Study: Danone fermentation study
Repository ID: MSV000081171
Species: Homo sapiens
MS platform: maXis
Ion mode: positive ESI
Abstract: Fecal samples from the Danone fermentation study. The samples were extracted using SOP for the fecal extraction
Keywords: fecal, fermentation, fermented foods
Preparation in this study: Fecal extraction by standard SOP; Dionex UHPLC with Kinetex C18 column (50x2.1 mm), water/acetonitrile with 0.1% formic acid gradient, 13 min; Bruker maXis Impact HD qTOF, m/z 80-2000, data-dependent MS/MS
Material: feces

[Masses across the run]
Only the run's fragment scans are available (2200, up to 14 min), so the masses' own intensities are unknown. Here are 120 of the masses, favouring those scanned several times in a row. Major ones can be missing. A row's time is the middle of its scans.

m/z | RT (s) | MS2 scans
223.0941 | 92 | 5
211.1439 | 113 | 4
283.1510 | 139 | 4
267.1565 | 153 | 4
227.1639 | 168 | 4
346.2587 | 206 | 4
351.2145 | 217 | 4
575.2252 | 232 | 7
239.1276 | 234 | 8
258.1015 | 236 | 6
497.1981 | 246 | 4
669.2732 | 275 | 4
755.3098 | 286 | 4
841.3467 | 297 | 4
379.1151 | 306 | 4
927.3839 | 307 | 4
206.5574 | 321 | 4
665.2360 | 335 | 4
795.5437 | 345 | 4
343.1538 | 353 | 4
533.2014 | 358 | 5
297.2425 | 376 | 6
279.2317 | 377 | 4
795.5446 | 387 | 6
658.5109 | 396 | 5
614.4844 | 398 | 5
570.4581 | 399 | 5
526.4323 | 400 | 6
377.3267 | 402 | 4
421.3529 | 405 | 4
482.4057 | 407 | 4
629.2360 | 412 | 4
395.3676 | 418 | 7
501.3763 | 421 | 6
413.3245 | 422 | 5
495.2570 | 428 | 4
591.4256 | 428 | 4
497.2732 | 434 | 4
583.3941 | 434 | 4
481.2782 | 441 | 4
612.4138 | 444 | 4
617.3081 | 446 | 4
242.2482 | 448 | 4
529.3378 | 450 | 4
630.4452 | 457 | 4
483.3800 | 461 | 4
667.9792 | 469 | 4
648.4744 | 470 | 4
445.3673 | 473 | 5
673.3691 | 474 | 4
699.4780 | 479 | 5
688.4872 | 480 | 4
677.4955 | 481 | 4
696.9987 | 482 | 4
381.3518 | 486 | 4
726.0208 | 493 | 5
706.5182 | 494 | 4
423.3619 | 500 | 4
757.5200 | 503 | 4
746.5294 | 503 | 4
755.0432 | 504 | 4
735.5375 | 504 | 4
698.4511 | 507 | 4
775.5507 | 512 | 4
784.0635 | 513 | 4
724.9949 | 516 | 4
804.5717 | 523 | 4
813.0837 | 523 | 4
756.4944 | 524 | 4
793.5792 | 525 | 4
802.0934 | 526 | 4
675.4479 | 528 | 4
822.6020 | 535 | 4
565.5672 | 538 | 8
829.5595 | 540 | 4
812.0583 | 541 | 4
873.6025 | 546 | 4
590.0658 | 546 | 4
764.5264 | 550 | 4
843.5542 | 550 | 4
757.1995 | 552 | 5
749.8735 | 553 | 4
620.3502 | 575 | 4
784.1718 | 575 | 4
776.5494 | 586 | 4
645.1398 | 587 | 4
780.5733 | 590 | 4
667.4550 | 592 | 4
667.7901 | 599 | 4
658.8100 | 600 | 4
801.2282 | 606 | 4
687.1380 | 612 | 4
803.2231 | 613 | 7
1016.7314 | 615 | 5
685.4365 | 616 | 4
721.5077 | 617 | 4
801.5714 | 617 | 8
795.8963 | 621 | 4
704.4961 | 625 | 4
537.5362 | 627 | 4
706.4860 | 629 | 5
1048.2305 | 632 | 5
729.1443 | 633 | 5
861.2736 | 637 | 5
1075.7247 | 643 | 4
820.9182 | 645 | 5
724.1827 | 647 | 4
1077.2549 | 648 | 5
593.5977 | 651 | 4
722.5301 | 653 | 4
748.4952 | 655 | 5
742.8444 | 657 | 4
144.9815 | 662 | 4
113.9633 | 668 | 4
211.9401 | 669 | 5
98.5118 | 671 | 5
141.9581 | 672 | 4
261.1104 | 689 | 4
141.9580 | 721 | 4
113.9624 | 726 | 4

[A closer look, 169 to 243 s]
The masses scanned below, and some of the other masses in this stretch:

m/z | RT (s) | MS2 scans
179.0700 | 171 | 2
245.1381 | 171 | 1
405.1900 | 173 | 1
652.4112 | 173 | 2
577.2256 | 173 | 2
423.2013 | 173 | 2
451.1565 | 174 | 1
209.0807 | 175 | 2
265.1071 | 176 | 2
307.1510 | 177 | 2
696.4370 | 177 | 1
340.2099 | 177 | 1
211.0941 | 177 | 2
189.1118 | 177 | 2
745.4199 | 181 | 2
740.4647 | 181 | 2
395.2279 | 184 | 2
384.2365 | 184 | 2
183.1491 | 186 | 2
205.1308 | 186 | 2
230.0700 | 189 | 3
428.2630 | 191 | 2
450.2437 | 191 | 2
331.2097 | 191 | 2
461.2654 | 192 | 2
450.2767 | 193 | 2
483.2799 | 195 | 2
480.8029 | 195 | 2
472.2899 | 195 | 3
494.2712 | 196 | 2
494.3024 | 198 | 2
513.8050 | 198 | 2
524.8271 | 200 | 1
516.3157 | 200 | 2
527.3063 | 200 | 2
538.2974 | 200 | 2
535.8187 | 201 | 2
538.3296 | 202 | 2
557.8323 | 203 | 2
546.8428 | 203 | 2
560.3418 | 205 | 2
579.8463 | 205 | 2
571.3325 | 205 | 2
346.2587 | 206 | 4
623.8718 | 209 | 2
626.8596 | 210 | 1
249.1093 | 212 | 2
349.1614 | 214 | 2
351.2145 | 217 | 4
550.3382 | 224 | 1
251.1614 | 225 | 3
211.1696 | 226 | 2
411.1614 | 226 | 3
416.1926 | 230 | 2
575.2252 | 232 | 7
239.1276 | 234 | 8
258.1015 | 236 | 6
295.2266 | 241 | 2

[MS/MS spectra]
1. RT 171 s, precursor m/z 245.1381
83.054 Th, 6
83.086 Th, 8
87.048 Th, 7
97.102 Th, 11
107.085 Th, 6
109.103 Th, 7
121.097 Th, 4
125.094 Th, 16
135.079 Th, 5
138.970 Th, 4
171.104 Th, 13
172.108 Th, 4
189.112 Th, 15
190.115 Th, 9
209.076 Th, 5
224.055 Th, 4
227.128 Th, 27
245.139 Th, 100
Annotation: C12H21O5+; most likely C12H20O5 as [M+H]+. No structure assigned.

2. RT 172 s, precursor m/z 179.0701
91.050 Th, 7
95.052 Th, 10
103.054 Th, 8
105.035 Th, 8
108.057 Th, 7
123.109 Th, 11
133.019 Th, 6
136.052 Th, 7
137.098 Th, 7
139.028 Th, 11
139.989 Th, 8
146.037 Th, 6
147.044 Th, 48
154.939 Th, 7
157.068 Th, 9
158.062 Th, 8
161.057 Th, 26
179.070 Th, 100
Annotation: C10H11O3+; most likely C10H10O3 as [M+H]+. No structure assigned.

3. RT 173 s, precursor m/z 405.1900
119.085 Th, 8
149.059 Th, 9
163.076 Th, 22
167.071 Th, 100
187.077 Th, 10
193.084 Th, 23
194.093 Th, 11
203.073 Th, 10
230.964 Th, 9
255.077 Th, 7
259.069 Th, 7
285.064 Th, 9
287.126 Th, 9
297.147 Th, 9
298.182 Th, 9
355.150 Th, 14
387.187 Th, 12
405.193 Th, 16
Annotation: C22H29O7+; most likely C22H28O7 as [M+H]+. No structure assigned.
Chance of each structure for C22H30O8 [M+H-H2O]+: 13% 5,5'-Dimethoxysecoisolariciresinol, COc1cc(CC(CO)C(CO)Cc2cc(OC)c(O)c(OC)c2)cc(OC)c1O; 87% not listed
Peak assignments: 405.193: precursor; 297.147: C19H21O3+; 287.126: C17H19O4+; 194.093: C11H14O3+•; 167.071: C9H11O3+; 163.076: C10H11O2+; 149.059: C9H9O2+; 119.085: C9H11+

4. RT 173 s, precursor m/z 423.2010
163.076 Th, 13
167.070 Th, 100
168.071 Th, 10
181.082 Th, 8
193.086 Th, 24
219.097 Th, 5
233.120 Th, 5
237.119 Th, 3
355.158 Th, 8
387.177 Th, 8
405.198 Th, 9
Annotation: C22H31O8+; most likely C22H30O8 as [M+H]+. No structure assigned. This scan alone may not settle the call.
Chance of each structure for C22H30O8 [M+H]+: 30% 5,5'-Dimethoxysecoisolariciresinol, COc1cc(CC(CO)C(CO)Cc2cc(OC)c(O)c(OC)c2)cc(OC)c1O; 3% COc1cc(O)c(C(O)C(C)C(CO)Cc2cc(O)c(OC)c(OC)c2)cc1OC (in silico); 67% not listed
Peak assignments: 193.086: C11H13O3+; 167.070: C9H11O3+; 163.076: C10H11O2+

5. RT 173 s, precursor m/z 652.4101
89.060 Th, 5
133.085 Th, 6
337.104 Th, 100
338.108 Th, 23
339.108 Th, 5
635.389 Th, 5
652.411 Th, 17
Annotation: Best ion formula, uncertain: C28H62NO15+.

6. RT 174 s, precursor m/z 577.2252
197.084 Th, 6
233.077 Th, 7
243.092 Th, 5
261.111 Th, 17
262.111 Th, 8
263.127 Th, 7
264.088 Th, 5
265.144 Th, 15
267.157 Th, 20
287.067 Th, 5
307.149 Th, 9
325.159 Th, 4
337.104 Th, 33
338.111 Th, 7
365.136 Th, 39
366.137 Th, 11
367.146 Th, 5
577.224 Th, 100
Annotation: Best ion formula, uncertain: C27H38NaO12+. This scan alone may not settle the call.
Peak assignments: 577.224: precursor; 365.136: C20H22NaO5+; 338.111: C18H19NaO5+•; 337.104: C18H18NaO5+; 325.159: C24H21O+; 307.149: C24H19+; 267.157: C13H24NaO4+; 265.144: C15H21O4+; 263.127: C15H19O4+; 261.111: C15H17O4+; 233.077: C11H14NaO4+

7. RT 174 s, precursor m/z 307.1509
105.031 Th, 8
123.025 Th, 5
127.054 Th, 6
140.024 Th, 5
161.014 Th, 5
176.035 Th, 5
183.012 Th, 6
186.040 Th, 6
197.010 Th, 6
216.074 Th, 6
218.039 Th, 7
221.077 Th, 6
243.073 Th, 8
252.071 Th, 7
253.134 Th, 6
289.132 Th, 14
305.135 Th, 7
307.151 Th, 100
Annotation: Best ion formula, uncertain: C15H24NaO5+. This scan alone may not settle the call.

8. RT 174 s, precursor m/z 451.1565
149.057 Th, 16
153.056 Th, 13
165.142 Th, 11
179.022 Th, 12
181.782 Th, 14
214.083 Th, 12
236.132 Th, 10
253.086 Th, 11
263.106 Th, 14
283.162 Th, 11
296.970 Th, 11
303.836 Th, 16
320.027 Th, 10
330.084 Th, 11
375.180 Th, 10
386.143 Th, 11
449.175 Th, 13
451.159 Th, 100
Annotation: Best ion formula, uncertain: C20H28NaO10+. This ion alone may not settle the call.

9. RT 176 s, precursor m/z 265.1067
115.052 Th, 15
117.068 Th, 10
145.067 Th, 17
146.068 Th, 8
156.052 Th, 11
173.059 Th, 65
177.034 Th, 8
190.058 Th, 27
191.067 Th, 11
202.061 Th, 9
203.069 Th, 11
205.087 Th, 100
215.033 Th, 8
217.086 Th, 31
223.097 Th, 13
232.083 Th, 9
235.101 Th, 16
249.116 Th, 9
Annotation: Composition C14H17O5+; not identified further. This scan alone may not settle the call.
Peak assignments: 223.097: C12H15O4+ loss of C2H2O; 217.086: C13H13O3+ loss of CH4O2; 205.087: C12H13O3+ loss of C2H4O2; 203.069: C12H11O3+ loss of C2H6O2; 173.059: C11H9O2+ loss of C3H8O3

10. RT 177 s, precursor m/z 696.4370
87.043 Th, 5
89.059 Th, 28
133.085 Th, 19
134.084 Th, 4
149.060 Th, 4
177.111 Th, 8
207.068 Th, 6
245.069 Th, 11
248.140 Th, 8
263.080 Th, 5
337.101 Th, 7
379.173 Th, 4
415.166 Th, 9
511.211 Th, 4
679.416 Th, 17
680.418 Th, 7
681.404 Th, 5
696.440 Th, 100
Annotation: Best ion formula, uncertain: C30H66NO16+.

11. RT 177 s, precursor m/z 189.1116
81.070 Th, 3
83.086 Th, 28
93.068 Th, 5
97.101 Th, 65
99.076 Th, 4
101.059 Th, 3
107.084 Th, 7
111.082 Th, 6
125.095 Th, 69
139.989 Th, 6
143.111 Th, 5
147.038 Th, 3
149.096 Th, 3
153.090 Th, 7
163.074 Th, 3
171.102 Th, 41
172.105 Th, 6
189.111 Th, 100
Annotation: C9H16O4, [M+H]+: Azelaic acid or an isomer (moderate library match). O=C(O)CCCCCCCC(=O)O.
Peak assignments: 189.111: precursor; 171.102: C9H15O3+ loss of H2O; 153.090: C9H13O2+ loss of 2 H2O; 125.095: C8H13O+ loss of CH2O2 + H2O; 97.101: C7H13+ loss of C2H4O4; 83.086: C6H11+

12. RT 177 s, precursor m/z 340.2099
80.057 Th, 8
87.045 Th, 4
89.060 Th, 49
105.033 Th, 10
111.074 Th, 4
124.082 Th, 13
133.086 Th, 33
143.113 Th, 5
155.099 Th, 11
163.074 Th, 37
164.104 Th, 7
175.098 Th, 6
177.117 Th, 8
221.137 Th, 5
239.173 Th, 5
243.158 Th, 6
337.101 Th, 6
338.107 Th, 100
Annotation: Fragments with one fitting formula: 133.086 C6H13O3+, 89.060 C4H9O2+. Possible markers: 133.086 (polyethylene glycol unit), 89.060 (polyethylene glycol unit). No confident formula. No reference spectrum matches.

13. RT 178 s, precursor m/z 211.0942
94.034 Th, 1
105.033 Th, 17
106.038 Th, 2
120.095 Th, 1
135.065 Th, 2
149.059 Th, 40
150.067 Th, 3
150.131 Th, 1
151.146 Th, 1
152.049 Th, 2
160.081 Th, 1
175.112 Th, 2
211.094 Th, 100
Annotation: Best ion formula, uncertain: C9H16NaO4+. This scan alone may not settle the call.

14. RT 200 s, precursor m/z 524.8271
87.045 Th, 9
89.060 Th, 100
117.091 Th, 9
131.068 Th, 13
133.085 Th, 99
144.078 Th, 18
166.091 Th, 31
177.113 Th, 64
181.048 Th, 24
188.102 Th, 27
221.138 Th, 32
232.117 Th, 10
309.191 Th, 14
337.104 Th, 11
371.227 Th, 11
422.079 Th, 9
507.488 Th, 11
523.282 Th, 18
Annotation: Fragments with one fitting formula: 117.091 C6H13O2+, 89.060 C4H9O2+. Possible markers: 89.060 (polyethylene glycol unit). No confident formula. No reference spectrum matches.

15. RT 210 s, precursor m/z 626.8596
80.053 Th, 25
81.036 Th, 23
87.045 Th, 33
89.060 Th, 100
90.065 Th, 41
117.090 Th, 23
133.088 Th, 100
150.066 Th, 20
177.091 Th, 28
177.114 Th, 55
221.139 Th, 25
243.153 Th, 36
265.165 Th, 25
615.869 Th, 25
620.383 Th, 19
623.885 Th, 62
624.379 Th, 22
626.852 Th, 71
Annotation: Fragments with one fitting formula: 89.060 C4H9O2+, 87.045 C4H7O2+. Possible markers: 89.060 (polyethylene glycol unit). No confident formula. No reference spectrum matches.

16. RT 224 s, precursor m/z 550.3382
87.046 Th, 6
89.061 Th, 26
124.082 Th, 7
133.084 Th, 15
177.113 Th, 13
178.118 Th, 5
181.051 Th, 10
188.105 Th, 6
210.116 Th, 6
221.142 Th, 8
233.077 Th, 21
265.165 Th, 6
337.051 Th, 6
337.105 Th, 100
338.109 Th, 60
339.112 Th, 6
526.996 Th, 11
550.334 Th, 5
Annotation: Best ion formula, uncertain: C30H48NO8+. This scan alone may not settle the call. Much of the strong signal is not assigned to this ion.

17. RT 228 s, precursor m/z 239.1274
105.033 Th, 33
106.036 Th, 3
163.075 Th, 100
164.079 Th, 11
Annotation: C13H19O4+; most likely C13H18O4 as [M+H]+. No structure assigned.
Peak assignments: 163.075: C10H11O2+ loss of C3H8O2; 105.033: C7H5O+

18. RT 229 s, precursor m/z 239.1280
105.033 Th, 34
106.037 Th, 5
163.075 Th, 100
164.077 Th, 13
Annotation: C13H19O4+; most likely C13H18O4 as [M+H]+. No structure assigned.
Peak assignments: 163.075: C10H11O2+ loss of C3H8O2; 105.033: C7H5O+

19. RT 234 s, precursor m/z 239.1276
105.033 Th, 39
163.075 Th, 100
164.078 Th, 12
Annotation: C13H19O4+; most likely C13H18O4 as [M+H]+. No structure assigned.
Peak assignments: 163.075: C10H11O2+ loss of C3H8O2; 105.033: C7H5O+

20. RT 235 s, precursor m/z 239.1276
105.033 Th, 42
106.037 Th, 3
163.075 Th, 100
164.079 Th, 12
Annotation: C13H19O4+; most likely C13H18O4 as [M+H]+. No structure assigned.
Peak assignments: 163.075: C10H11O2+ loss of C3H8O2; 105.033: C7H5O+

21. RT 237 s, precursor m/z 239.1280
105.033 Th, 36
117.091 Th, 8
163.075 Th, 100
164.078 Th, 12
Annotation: C13H19O4+; most likely C13H18O4 as [M+H]+. No structure assigned.
Peak assignments: 163.075: C10H11O2+ loss of C3H8O2; 117.091: C6H13O2+; 105.033: C7H5O+

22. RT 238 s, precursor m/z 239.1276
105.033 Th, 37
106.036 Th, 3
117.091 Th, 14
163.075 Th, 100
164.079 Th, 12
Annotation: C13H19O4+; most likely C13H18O4 as [M+H]+. No structure assigned.
Peak assignments: 163.075: C10H11O2+ loss of C3H8O2; 117.091: C6H13O2+; 105.033: C7H5O+

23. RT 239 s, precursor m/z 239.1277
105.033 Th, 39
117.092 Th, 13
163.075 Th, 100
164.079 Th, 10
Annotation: C13H19O4+; most likely C13H18O4 as [M+H]+. No structure assigned.
Peak assignments: 163.075: C10H11O2+ loss of C3H8O2; 117.092: C6H13O2+; 105.033: C7H5O+

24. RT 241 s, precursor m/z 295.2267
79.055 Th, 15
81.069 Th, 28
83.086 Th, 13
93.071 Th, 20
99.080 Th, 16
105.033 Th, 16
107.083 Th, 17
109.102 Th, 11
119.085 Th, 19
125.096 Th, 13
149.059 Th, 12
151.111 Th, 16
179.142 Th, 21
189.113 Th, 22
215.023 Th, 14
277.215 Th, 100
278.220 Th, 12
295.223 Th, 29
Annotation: Composition C18H31O3+; not identified further.
Peak assignments: 277.215: C18H29O2+ loss of H2O; 179.142: C12H19O+; 151.111: C10H15O+; 149.059: C9H9O2+; 125.096: C8H13O+; 119.085: C9H11+; 105.033: C7H5O+; 99.080: C6H11O+; 93.071: C7H9+; 83.086: C6H11+; 81.069: C6H9+; 79.055: C6H7+

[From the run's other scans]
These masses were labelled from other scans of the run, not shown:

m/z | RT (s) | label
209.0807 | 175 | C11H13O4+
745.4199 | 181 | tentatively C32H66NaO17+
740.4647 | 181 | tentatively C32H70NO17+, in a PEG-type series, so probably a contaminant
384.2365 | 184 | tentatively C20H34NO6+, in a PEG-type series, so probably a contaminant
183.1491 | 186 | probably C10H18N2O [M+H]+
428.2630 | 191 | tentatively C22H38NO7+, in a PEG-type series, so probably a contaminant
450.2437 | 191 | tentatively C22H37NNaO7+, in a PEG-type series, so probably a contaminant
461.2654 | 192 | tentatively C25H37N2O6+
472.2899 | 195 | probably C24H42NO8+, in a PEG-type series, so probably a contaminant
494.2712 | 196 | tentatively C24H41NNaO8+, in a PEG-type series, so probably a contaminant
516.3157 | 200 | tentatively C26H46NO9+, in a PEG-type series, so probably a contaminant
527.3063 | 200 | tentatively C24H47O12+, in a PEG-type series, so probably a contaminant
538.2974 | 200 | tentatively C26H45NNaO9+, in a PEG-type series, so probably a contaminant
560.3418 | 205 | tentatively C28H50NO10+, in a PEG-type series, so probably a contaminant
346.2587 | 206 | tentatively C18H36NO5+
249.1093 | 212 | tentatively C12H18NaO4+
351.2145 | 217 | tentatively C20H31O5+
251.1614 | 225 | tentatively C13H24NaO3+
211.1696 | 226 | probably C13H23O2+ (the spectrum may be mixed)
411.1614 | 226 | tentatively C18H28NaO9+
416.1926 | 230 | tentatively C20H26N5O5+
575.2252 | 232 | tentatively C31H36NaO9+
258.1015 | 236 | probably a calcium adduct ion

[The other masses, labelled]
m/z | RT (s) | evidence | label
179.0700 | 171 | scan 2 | probably C10H10O3 [M+H]+
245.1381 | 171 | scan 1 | probably C12H20O5 [M+H]+
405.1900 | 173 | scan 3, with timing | probably [M+H-H2O]+ of the molecule that gives 423.2013 (C22H30O8)
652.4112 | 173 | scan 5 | tentatively C28H62NO15+, in a PEG-type series, so probably a contaminant
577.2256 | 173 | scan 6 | tentatively C27H38NaO12+
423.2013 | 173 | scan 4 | probably C22H30O8 [M+H]+
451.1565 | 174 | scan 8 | tentatively C20H28NaO10+
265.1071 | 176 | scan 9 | probably C14H17O5+
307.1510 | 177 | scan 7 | tentatively C15H24NaO5+
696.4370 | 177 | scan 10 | tentatively C30H66NO16+, in a PEG-type series, so probably a contaminant
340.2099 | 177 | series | probably an ethoxylated polymer, one of a series 44.026 Da apart in neutral mass
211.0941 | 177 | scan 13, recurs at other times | tentatively C9H16NaO4+ (perhaps background, or a peak's tail)
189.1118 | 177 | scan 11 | tentatively Azelaic acid or an isomer, C9H16O4 [M+H]+
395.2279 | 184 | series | probably an ethoxylated polymer, one of a series 44.026 Da apart in neutral mass
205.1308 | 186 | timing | probably [M+Na]+ of the molecule that gives 183.1491 (C10H18N2O)
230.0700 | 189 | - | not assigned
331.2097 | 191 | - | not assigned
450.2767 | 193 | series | probably an ethoxylated polymer, one of a series 44.026 Da apart in neutral mass
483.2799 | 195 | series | probably an ethoxylated polymer, one of a series 44.026 Da apart in neutral mass
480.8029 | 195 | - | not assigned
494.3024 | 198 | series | probably an ethoxylated polymer, one of a series 44.026 Da apart in neutral mass
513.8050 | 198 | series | probably an ethoxylated polymer, one of a series 44.026 Da apart in neutral mass
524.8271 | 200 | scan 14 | not assigned
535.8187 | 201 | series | probably an ethoxylated polymer, one of a series 44.026 Da apart in neutral mass
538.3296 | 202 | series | probably an ethoxylated polymer, one of a series 44.026 Da apart in neutral mass
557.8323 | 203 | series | probably an ethoxylated polymer, one of a series 44.026 Da apart in neutral mass
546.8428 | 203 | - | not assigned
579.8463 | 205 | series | probably an ethoxylated polymer, one of a series 44.026 Da apart in neutral mass
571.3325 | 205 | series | probably an ethoxylated polymer, one of a series 44.026 Da apart in neutral mass
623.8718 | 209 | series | probably an ethoxylated polymer, one of a series 44.026 Da apart in neutral mass
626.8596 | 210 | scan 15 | not assigned
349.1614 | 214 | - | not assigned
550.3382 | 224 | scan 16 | tentatively C30H48NO8+ (the spectrum may be mixed)
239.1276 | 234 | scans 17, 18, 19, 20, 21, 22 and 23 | probably C13H18O4 [M+H]+
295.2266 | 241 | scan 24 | C18H31O3+

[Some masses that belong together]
- At 173 s, 2 masses probably come from one molecule, C22H30O8: 423.2013 [M+H]+ and 405.1900 [M+H-H2O]+.
- At 186 s, 2 masses probably come from one molecule, C10H18N2O: 183.1491 [M+H]+ and 205.1308 [M+Na]+.